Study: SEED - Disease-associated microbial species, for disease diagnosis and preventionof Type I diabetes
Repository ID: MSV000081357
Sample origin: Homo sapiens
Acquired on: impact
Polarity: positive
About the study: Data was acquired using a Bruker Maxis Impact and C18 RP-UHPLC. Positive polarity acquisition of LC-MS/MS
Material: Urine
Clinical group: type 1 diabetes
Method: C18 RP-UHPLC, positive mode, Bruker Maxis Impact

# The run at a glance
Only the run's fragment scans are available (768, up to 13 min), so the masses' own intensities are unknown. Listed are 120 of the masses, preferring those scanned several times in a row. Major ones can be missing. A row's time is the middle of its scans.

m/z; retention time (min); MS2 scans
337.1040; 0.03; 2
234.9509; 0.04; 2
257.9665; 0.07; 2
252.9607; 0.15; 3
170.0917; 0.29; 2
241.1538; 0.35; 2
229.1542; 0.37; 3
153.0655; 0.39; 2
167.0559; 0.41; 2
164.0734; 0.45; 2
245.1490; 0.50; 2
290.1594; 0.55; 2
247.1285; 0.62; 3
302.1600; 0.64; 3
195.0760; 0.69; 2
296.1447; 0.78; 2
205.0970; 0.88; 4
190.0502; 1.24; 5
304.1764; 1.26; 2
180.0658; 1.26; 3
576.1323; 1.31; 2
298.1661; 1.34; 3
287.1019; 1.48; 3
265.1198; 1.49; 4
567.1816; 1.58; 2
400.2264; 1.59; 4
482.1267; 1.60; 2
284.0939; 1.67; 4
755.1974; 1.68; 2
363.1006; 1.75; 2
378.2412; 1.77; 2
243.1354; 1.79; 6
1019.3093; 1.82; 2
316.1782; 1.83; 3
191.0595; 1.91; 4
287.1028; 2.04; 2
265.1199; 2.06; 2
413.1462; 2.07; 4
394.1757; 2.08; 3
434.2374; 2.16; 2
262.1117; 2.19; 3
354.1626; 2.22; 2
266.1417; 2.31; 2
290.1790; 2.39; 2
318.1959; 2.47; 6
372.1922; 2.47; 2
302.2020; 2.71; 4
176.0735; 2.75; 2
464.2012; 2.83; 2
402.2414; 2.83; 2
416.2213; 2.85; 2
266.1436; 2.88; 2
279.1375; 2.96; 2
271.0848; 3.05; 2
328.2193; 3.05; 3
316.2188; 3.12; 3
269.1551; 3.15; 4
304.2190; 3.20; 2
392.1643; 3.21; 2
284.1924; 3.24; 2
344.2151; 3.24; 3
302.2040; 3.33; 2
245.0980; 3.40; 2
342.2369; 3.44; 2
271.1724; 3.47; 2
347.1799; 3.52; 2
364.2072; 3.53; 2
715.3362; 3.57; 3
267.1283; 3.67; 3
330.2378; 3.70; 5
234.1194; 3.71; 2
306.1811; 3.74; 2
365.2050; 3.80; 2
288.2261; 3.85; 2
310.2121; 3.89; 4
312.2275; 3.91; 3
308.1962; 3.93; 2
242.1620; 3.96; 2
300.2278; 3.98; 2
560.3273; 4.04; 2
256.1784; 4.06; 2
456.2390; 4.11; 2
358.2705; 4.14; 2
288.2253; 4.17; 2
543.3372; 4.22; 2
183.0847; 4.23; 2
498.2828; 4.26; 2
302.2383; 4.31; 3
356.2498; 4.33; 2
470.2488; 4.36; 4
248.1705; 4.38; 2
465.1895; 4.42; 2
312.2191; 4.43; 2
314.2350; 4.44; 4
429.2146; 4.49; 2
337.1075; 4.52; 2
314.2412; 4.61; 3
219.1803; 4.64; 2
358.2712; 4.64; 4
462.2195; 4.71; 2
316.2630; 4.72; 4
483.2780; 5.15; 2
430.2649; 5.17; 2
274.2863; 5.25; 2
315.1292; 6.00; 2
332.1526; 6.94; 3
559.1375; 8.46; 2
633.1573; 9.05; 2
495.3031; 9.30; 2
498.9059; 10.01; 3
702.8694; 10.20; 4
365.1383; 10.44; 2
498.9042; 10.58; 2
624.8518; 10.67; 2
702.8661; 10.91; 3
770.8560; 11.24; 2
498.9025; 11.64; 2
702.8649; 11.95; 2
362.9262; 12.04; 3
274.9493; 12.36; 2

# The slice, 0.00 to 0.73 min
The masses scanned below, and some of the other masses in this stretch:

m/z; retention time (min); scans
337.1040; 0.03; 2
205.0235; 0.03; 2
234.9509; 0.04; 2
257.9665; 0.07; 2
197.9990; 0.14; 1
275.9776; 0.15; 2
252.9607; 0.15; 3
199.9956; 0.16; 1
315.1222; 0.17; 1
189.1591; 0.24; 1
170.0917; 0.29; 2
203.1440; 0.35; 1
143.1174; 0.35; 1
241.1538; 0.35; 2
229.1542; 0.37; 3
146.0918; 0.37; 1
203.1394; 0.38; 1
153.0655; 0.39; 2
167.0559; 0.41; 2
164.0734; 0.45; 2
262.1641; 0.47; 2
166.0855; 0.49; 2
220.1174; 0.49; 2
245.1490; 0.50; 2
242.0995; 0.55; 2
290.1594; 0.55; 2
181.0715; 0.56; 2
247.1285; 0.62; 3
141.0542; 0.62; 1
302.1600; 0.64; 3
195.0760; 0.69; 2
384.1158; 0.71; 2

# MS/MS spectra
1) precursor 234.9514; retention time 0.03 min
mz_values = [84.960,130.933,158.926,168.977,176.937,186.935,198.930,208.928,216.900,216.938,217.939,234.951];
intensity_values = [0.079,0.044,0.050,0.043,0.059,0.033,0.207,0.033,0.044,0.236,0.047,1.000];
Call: Likely inorganic or metal-containing ion.

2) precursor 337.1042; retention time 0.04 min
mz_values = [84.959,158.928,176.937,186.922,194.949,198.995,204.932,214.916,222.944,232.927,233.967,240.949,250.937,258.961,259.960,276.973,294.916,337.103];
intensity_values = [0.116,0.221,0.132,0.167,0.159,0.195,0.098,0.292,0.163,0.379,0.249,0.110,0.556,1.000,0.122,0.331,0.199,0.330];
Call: Tentative composition C18H18NaO5+. This ion alone may not settle the call. Much of the strong signal is not assigned to this ion.

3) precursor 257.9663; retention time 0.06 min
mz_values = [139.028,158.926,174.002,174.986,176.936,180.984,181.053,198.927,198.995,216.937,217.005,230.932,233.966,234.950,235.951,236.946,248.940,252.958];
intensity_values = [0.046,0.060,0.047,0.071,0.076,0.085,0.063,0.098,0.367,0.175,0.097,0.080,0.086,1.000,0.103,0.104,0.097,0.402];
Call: Likely inorganic or metal-containing ion.

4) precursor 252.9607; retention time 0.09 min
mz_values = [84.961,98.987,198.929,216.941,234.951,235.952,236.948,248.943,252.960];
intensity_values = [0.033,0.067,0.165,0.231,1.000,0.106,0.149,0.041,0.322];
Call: Likely inorganic or metal-containing ion.

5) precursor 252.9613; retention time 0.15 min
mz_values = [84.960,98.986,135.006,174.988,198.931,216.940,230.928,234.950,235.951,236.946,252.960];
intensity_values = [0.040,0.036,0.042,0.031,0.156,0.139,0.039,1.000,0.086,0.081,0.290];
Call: Likely inorganic or metal-containing ion.

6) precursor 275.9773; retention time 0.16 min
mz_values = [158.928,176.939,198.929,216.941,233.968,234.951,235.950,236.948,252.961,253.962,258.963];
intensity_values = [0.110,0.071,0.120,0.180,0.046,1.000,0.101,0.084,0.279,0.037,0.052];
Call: Likely inorganic or metal-containing ion.

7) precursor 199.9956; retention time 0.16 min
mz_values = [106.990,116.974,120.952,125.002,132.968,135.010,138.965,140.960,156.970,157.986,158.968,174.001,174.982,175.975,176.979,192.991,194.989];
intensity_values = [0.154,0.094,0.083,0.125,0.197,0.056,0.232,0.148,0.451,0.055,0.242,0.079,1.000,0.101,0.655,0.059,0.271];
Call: Likely inorganic or metal-containing ion.

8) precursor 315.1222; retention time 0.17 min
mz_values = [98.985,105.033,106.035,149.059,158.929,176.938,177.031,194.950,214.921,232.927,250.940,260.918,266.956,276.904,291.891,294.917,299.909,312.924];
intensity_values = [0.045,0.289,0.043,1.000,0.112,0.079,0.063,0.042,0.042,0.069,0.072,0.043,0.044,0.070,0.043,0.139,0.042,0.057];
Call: [M+H]+ of C18H18O5; best candidate, uncertain: Diethylene glycol dibenzoate, O=C(OCCOCCOC(=O)c1ccccc1)c1ccccc1. A better scan would help confirm this.
Fragment ions:
149.059 C9H9O2+ (C9H10O3 lost)
105.033 C7H5O+
Candidates for C18H18O5 [M+H]+, with the chance of each:
Diethylene glycol dibenzoate, O=C(OCCOCCOC(=O)c1ccccc1)c1ccccc1 0.66
other 0.34

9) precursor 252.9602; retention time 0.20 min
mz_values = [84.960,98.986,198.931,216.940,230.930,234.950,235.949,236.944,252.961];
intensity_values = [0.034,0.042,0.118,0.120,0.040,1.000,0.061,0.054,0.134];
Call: Likely inorganic or metal-containing ion.

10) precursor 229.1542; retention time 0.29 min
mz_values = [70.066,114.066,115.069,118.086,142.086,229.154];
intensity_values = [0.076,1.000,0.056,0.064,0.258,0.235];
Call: Tentative composition C11H21N2O3+. A better scan would help confirm this. Much of the strong signal is not assigned to this ion.

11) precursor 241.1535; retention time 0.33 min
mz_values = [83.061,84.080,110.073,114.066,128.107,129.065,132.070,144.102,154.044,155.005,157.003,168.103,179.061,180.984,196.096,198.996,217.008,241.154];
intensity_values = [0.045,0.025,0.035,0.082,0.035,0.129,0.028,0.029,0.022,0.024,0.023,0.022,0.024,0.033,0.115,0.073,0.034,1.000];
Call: Composition C12H21N2O3+; not identified further. A better scan would help confirm this.
Fragment ions:
241.154 C12H21N2O3+ (precursor)
196.096 C10H14NO3+ (C2H7N lost)
168.103 C9H14NO2+ (C3H7NO lost)
144.102 C7H14NO2+ (C5H7NO lost)
129.065 C5H9N2O2+ (C7H12O lost)
128.107 C7H14NO+ (C5H7NO2 lost)
84.080 C5H10N+ (C7H11NO3 lost)
83.061 C4H7N2+ (C8H14O3 lost)

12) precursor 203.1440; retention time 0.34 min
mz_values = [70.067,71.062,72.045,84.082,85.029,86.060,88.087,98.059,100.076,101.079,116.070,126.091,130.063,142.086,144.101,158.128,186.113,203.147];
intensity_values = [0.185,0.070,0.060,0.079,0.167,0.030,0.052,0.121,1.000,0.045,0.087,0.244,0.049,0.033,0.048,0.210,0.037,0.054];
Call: Not annotated.

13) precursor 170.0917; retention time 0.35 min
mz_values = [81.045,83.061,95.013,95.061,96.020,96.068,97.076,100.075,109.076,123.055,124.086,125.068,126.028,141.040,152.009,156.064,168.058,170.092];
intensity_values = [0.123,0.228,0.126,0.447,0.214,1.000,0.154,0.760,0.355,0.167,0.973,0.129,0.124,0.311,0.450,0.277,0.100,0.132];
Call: Likely formula C7H11N3O2 ([M+H]+, ion C7H12N3O2+). A better scan would help confirm this.
Fragment ions:
170.092 C7H12N3O2+ (precursor)
126.028 C4H4N3O2+ (C3H8 lost)
124.086 C6H10N3+ (CH2O2 lost)
123.055 C6H7N2O+ (CH5NO lost)
109.076 C6H9N2+ (CH3NO2 lost)
100.075 C5H10NO+ (C2H2N2O lost)
97.076 C5H9N2+ (C2H3NO2 lost)
96.020 C3H2N3O+ (C4H10O lost)
95.061 C5H7N2+ (C2H5NO2 lost)
95.013 C5H3O2+ (C2H9N3 lost)
83.061 C4H7N2+ (C3H5NO2 lost)
81.045 C4H5N2+ (C3H7NO2 lost)
Candidates for C7H11N3O2 [M+H]+, with the chance of each:
3-methylhistidine, Cn1cncc1CC(N)C(=O)O 0.21
1-Methyl-L-histidine, Cn1cnc(CC(N)C(=O)O)c1 0.05
other 0.74

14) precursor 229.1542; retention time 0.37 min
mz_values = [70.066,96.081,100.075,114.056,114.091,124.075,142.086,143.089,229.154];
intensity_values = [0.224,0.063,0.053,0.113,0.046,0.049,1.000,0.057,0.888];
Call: [M]+ of C11H21N2O3; best candidate, uncertain: Tmap, CC(C(=O)N1CCCC1C(=O)[O-])[N+](C)(C)C.
Fragment ions:
229.154 C11H21N2O3+ (precursor)
142.086 C7H12NO2+ (C4H9NO lost)
124.075 C7H10NO+ (C4H11NO2 lost)
114.091 C6H12NO+ (C5H9NO2 lost)
114.056 C5H8NO2+ (C6H13NO lost)
100.075 C5H10NO+ (C6H11NO2 lost)
96.081 C6H10N+ (C5H11NO3 lost)
70.066 C4H8N+ (C7H13NO3 lost)
Candidates, with the chance of each:
Tmap, CC(C(=O)N1CCCC1C(=O)[O-])[N+](C)(C)C as [M]+ 0.68
C[N+](C)(C)CCC(=O)N1CCCC1C(=O)O as [M]+ (in silico) 0.03
other 0.29

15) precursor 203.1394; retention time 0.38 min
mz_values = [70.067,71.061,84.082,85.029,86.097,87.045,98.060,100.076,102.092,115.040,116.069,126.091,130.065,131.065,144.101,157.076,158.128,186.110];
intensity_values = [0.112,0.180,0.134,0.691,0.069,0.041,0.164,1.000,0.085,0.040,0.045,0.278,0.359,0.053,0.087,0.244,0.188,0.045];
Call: Likely formula C9H18N2O3 ([M+H]+, ion C9H19N2O3+).
Fragment ions:
186.110 C9H16NO3+ (NH3 lost)
144.101 C7H14NO2+ (C2H5NO lost)
126.091 C7H12NO+ (C2H7NO2 lost)
116.069 C5H10NO2+ (C4H9NO lost)
102.092 C5H12NO+ (C4H7NO2 lost)
100.076 C5H10NO+ (C4H9NO2 lost)
98.060 C5H8NO+ (C4H11NO2 lost)
87.045 C4H7O2+ (C5H12N2O lost)
86.097 C5H12N+ (C4H7NO3 lost)
85.029 C4H5O2+ (C5H14N2O lost)
84.082 C5H10N+ (C4H9NO3 lost)
71.061 C3H7N2+ (C6H12O3 lost)
70.067 C4H8N+ (C5H11NO3 lost)

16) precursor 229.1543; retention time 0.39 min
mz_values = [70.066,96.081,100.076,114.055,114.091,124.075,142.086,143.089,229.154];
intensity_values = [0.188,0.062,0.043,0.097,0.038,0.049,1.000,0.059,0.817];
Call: [M]+ of C11H21N2O3; best candidate, uncertain: Tmap, CC(C(=O)N1CCCC1C(=O)[O-])[N+](C)(C)C.
Fragment ions:
229.154 C11H21N2O3+ (precursor)
142.086 C7H12NO2+ (C4H9NO lost)
124.075 C7H10NO+ (C4H11NO2 lost)
114.055 C5H8NO2+ (C6H13NO lost)
100.076 C5H10NO+ (C6H11NO2 lost)
96.081 C6H10N+ (C5H11NO3 lost)
70.066 C4H8N+ (C7H13NO3 lost)
Candidates, with the chance of each:
Tmap, CC(C(=O)N1CCCC1C(=O)[O-])[N+](C)(C)C as [M]+ 0.68
C[N+](C)(C)CCC(=O)N1CCCC1C(=O)O as [M]+ (in silico) 0.03
other 0.29

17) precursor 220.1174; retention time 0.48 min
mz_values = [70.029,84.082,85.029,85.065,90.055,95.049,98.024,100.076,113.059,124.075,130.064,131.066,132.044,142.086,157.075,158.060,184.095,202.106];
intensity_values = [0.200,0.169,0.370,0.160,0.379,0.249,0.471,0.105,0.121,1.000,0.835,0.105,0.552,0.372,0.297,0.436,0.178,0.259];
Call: Likely pantothenic acid, CC(C)(CO)C(O)C(=O)NCCC(=O)O (C9H17NO5, [M+H]+). Class: Organooxygen compounds.
Fragment ions:
202.106 C9H16NO4+ (H2O lost)
184.095 C9H14NO3+ (2 H2O lost)
142.086 C7H12NO2+ (C2H6O3 lost)
132.044 C8H6NO+
130.064 C9H8N+
124.075 C7H10NO+
113.059 C6H9O2+ (C3H9NO3 lost)
100.076 C5H10NO+ (C4H8O4 lost)
98.024 C4H4NO2+
95.049 C6H7O+
90.055 C3H8NO2+ (C6H10O3 lost)
85.065 C5H9O+ (C4H9NO4 lost)
85.029 C4H5O2+ (C5H13NO3 lost)
84.082 C5H10N+ (C4H8O5 lost)
70.029 C3H4NO+ (C6H14O4 lost)
Candidates for C9H17NO5 [M+H]+, with the chance of each:
pantothenic acid, CC(C)(CO)C(O)C(=O)NCCC(=O)O 0.80
3-[(3,5-dihydroxy-3-methylpentanoyl)amino]propanoic acid, CC(O)(CCO)CC(=O)NCCC(=O)O 0.03
other 0.17

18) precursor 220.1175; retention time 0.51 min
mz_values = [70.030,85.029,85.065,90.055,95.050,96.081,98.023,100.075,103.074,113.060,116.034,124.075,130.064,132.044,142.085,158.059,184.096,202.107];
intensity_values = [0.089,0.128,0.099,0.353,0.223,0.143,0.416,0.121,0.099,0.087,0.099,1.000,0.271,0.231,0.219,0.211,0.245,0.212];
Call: Likely pantothenic acid, CC(C)(CO)C(O)C(=O)NCCC(=O)O (C9H17NO5, [M+H]+).
Fragment ions:
202.107 C9H16NO4+ (H2O lost)
184.096 C9H14NO3+ (2 H2O lost)
142.085 C7H12NO2+ (C2H6O3 lost)
132.044 C8H6NO+
130.064 C9H8N+
124.075 C7H10NO+
116.034 C4H6NO3+ (piece *C(=O)NCCC(=O)O)
113.060 C6H9O2+ (C3H9NO3 lost)
103.074 C5H11O2+ (piece *C(O)C(C)(C)CO)
100.075 C5H10NO+ (C4H8O4 lost)
98.023 C4H4NO2+
96.081 C6H10N+ (C3H8O5 lost)
95.050 C6H7O+
90.055 C3H8NO2+ (C6H10O3 lost)
85.065 C5H9O+ (C4H9NO4 lost)
85.029 C4H5O2+ (C5H13NO3 lost)
70.030 C3H4NO+ (C6H14O4 lost)
Candidates for C9H17NO5 [M+H]+, with the chance of each:
pantothenic acid, CC(C)(CO)C(O)C(=O)NCCC(=O)O 0.80
3-[(3,5-dihydroxy-3-methylpentanoyl)amino]propanoic acid, CC(O)(CCO)CC(=O)NCCC(=O)O 0.03
other 0.17

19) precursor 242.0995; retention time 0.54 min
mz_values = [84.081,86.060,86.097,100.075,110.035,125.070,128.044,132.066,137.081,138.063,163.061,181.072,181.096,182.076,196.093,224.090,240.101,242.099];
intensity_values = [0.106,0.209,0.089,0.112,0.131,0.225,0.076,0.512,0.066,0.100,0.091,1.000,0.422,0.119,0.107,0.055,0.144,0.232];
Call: Comes out with scan 17, and the two masses fit one molecule, C9H17NO5, as [M+H]+ there and [M+Na]+ here. From this scan alone: Tentative composition C11H16NO5+. Possibly formed in the source.
Fragment ions:
224.090 C11H14NO4+ (H2O lost)
163.061 C6H11O5+ (C5H5N lost)
137.081 C5H13O4+ (C6H3NO lost)
132.066 C5H10NO3+ (C6H6O2 lost)
100.075 C5H10NO+ (C6H6O4 lost)
86.097 C5H12N+ (C6H4O5 lost)
86.060 C4H8NO+ (C7H8O4 lost)
84.081 C5H10N+ (C6H6O5 lost)

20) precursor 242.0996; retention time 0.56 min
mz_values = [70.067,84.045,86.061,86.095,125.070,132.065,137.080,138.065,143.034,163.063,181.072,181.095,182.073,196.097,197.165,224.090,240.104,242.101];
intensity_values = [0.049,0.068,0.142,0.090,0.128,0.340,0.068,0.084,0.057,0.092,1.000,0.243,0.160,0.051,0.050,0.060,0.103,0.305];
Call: Appears at about the same time as scan 17, and the two masses fit one molecule, C9H17NO5, as [M+H]+ there and [M+Na]+ here. Tentatively pantothenic acid, CC(C)(CO)C(O)C(=O)NCCC(=O)O or a related isomer (C9H17NO5, [M+Na]+). This ion alone may not settle the call.
Fragment ions:
242.101 C9H17NNaO5+ (precursor)
224.090 C9H15NNaO4+ (H2O lost)
196.097 C8H15NNaO3+ (CH2O2 lost)
143.034 C6H7O4+
137.080 C5H13O4+ (C4H4NNaO lost)
132.065 C5H10NO3+ (C4H7NaO2 lost)
86.095 C5H12N+ (C4H5NaO5 lost)
86.061 C4H8NO+ (C5H9NaO4 lost)
84.045 C4H6NO+ (C5H11NaO4 lost)
70.067 C4H8N+ (C5H9NaO5 lost)

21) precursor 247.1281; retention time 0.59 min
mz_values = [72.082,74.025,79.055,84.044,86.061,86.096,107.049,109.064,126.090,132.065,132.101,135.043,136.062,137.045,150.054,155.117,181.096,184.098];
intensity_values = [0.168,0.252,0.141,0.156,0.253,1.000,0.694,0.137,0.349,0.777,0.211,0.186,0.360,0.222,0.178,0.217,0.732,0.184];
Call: Likely formula C10H18N2O5 ([M+H]+, ion C10H19N2O5+). A better scan would help confirm this.
Fragment ions:
184.098 C9H14NO3+ (CH5NO2 lost)
181.096 C9H13N2O2+
155.117 C8H15N2O+ (C2H4O4 lost)
150.054 C8H8NO2+
137.045 C4H9O5+ (C6H10N2 lost)
136.062 C4H10NO4+ (C6H9NO lost)
135.043 C8H7O2+
132.101 C6H14NO2+ (C4H5NO3 lost)
132.065 C5H10NO3+ (C5H9NO2 lost)
126.090 C7H12NO+ (C3H7NO4 lost)
109.064 C7H9O+ (C3H10N2O4 lost)
107.049 C7H7O+
86.096 C5H12N+ (C5H7NO5 lost)
86.061 C4H8NO+ (C6H11NO4 lost)
84.044 C4H6NO+ (C6H13NO4 lost)
79.055 C6H7+ (C4H12N2O5 lost)
74.025 C2H4NO2+ (C8H15NO3 lost)
72.082 C4H10N+ (C6H9NO5 lost)
Candidates for C10H18N2O5 [M+H]+, with the chance of each:
gamma-glutamylvaline, CC(C)C(NC(=O)CCC(N)C(=O)O)C(=O)O 0.21
2-amino-5-[[(1S)-1-carboxybutyl]amino]-5-oxopentanoic acid, CCCC(NC(=O)CCC(N)C(=O)O)C(=O)O 0.04
other 0.75

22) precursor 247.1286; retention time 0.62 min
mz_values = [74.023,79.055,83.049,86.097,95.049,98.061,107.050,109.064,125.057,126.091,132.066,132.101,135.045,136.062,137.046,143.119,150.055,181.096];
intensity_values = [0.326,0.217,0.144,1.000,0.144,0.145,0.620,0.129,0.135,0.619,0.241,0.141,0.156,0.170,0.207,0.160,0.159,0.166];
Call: Tentative composition C10H19N2O5+.
Fragment ions:
181.096 C9H13N2O2+
150.055 C8H8NO2+
143.119 C7H15N2O+ (C3H4O4 lost)
137.046 C4H9O5+ (C6H10N2 lost)
136.062 C4H10NO4+ (C6H9NO lost)
135.045 C8H7O2+
132.101 C6H14NO2+ (C4H5NO3 lost)
132.066 C5H10NO3+ (C5H9NO2 lost)
126.091 C7H12NO+ (C3H7NO4 lost)
125.057 C2H9N2O4+ (C8H10O lost)
109.064 C7H9O+ (C3H10N2O4 lost)
107.050 C7H7O+
98.061 C5H8NO+ (C5H11NO4 lost)
95.049 C6H7O+ (C4H12N2O4 lost)
86.097 C5H12N+ (C5H7NO5 lost)
83.049 C5H7O+ (C5H12N2O4 lost)
79.055 C6H7+ (C4H12N2O5 lost)
74.023 C2H4NO2+ (C8H15NO3 lost)
Candidates for C10H18N2O5 [M+H]+, with the chance of each:
Leu-Asp, CC(C)CC(N)C(=O)NC(CC(=O)O)C(=O)O 0.06
Ile-Asp, CCC(C)C(N)C(=O)NC(CC(=O)O)C(=O)O 0.04
beta-Aspartylleucine, CC(C)CC(NC(=O)CC(N)C(=O)O)C(=O)O 0.03
other 0.87

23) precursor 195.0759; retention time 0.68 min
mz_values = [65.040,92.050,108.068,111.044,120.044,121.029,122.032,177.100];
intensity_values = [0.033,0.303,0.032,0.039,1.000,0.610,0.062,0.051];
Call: Likely 4-Aminohippuric acid, Nc1ccc(C(=O)NCC(=O)O)cc1 (C9H10N2O3, [M+H]+).
Fragment ions:
121.029 C7H5O2+ (C2H6N2O lost)
120.044 C7H6NO+ (piece *C(=O)c1ccc(N)cc1)
92.050 C6H6N+ (piece *c1ccc(N)cc1)
Candidates for C9H10N2O3 [M+H]+, with the chance of each:
4-Aminohippuric acid, Nc1ccc(C(=O)NCC(=O)O)cc1 0.80
other 0.20

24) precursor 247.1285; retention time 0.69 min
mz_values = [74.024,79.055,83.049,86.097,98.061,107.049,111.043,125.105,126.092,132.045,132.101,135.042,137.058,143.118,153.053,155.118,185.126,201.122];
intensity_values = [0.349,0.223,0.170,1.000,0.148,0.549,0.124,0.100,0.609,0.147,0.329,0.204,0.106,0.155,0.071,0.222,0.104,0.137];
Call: Likely formula C10H18N2O5 ([M+H]+, ion C10H19N2O5+).
Fragment ions:
201.122 C9H17N2O3+ (CH2O2 lost)
155.118 C8H15N2O+ (C2H4O4 lost)
153.053 C8H9O3+
143.118 C7H15N2O+ (C3H4O4 lost)
135.042 C8H7O2+
132.101 C6H14NO2+ (C4H5NO3 lost)
132.045 C8H6NO+
126.092 C7H12NO+ (C3H7NO4 lost)
111.043 C6H7O2+ (C4H12N2O3 lost)
107.049 C7H7O+
98.061 C5H8NO+ (C5H11NO4 lost)
86.097 C5H12N+ (C5H7NO5 lost)
83.049 C5H7O+ (C5H12N2O4 lost)
79.055 C6H7+ (C4H12N2O5 lost)
74.024 C2H4NO2+ (C8H15NO3 lost)

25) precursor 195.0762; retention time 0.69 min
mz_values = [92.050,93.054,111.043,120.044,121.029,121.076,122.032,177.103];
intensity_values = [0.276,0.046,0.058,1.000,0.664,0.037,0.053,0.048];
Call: Likely 4-Aminohippuric acid, Nc1ccc(C(=O)NCC(=O)O)cc1 (C9H10N2O3, [M+H]+). Class: Benzene and substituted derivatives.
Fragment ions:
121.029 C7H5O2+ (C2H6N2O lost)
120.044 C7H6NO+ (piece *C(=O)c1ccc(N)cc1)
111.043 C6H7O2+ (C3H4N2O lost)
92.050 C6H6N+ (piece *c1ccc(N)cc1)
Candidates for C9H10N2O3 [M+H]+, with the chance of each:
4-Aminohippuric acid, Nc1ccc(C(=O)NCC(=O)O)cc1 0.80
other 0.20

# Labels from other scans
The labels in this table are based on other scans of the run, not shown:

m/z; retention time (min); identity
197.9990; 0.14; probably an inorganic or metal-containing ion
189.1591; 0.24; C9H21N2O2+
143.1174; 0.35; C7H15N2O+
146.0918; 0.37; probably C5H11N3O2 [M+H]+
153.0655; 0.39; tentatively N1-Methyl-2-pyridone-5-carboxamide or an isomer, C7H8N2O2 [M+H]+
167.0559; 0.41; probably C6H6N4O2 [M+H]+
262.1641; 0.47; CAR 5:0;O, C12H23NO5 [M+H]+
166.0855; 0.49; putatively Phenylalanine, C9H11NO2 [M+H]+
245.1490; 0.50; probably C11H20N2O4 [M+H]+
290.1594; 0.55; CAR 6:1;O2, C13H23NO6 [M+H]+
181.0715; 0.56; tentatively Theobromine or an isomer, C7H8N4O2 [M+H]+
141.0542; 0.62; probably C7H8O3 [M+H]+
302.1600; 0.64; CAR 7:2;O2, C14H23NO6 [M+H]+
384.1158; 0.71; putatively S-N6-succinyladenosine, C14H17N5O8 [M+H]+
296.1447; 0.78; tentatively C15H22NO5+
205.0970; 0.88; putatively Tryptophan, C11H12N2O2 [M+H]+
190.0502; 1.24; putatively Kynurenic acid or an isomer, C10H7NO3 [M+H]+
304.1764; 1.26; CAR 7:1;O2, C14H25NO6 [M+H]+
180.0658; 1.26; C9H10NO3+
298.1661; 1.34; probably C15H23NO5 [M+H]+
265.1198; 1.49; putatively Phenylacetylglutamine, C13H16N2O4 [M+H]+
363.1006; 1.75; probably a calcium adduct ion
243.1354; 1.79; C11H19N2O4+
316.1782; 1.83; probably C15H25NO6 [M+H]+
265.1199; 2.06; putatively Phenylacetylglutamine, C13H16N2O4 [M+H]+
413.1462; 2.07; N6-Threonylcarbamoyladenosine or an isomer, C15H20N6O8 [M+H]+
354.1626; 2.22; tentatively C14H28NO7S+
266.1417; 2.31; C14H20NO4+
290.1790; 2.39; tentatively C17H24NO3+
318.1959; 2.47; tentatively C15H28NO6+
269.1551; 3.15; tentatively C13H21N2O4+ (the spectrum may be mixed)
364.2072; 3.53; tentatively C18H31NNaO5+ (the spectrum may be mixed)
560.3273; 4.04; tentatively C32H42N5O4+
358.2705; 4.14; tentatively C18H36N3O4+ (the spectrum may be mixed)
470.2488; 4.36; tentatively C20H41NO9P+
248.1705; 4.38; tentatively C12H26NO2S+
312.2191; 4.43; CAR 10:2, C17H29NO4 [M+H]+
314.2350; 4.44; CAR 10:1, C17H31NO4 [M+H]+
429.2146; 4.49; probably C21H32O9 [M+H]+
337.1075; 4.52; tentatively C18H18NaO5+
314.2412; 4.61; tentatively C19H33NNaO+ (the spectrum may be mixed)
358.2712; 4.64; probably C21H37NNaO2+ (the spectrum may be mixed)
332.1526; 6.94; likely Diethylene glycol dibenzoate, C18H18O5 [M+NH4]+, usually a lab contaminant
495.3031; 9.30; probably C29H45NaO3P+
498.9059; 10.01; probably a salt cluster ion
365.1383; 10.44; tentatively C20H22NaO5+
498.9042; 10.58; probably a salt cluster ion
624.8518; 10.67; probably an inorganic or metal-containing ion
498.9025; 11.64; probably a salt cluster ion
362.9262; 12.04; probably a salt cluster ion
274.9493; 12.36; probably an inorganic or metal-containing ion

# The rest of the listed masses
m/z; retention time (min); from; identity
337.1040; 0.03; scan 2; tentatively C18H18NaO5+ (the spectrum may be mixed)
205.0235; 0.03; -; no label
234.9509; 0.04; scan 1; probably an inorganic or metal-containing ion
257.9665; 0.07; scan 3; probably an inorganic or metal-containing ion
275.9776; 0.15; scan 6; probably an inorganic or metal-containing ion
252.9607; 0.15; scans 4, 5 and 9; probably an inorganic or metal-containing ion
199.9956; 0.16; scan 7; probably an inorganic or metal-containing ion
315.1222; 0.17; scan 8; tentatively Diethylene glycol dibenzoate, C18H18O5 [M+H]+, usually a lab contaminant
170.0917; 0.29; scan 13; probably C7H11N3O2 [M+H]+
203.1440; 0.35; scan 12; no label
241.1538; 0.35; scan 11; probably C12H21N2O3+
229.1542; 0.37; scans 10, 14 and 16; tentatively Tmap, C11H21N2O3 [M]+
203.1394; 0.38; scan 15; probably C9H18N2O3 [M+H]+
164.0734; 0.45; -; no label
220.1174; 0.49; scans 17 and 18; likely pantothenic acid, C9H17NO5 [M+H]+
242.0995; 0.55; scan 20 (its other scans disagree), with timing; probably [M+Na]+ of the molecule that gives 220.1174 (likely pantothenic acid)
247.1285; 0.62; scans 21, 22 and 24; probably C10H18N2O5 [M+H]+
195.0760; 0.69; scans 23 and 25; likely 4-Aminohippuric acid, C9H10N2O3 [M+H]+
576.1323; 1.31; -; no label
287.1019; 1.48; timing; probably [M+Na]+ of the molecule that gives 265.1198 (putatively Phenylacetylglutamine)
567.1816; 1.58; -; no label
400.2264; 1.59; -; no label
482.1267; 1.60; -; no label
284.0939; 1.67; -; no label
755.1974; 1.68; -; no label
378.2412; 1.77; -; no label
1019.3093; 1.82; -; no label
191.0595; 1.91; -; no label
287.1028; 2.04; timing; probably [M+Na]+ of the molecule that gives 265.1199 (putatively Phenylacetylglutamine)
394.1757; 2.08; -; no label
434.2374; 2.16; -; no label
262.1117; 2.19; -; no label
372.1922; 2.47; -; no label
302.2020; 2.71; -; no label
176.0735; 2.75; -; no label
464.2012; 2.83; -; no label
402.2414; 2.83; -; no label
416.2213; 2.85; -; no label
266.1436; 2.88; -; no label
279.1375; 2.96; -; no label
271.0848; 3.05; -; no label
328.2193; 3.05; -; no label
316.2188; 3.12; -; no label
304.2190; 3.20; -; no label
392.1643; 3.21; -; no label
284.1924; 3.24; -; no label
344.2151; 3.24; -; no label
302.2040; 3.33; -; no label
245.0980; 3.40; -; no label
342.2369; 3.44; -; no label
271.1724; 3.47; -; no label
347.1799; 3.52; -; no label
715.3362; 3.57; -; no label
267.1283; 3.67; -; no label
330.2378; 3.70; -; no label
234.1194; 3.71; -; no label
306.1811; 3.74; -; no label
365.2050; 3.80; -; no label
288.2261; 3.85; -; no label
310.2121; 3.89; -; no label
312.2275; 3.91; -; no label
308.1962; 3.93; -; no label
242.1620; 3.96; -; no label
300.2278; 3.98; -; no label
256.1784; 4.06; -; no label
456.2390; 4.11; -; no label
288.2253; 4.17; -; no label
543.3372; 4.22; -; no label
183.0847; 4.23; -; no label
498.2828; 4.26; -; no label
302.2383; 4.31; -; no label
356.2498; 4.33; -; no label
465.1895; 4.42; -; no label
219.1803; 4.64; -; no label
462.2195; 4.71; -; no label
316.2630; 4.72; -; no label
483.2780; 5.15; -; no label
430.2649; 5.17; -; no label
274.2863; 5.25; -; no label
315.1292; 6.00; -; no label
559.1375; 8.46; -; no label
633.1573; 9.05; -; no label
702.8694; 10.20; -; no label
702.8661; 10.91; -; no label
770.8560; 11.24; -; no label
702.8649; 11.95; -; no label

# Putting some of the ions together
- At 0.49 min, 2 masses probably come from one molecule, likely pantothenic acid (C9H17NO5): 220.1174 [M+H]+ and 242.0995 [M+Na]+.
- At 1.49 min, 2 masses probably come from one molecule, putatively Phenylacetylglutamine (C13H16N2O4): 265.1198 [M+H]+ and 287.1019 [M+Na]+.
- At 2.06 min, 2 masses probably come from one molecule, putatively Phenylacetylglutamine (C13H16N2O4): 265.1199 [M+H]+ and 287.1028 [M+Na]+.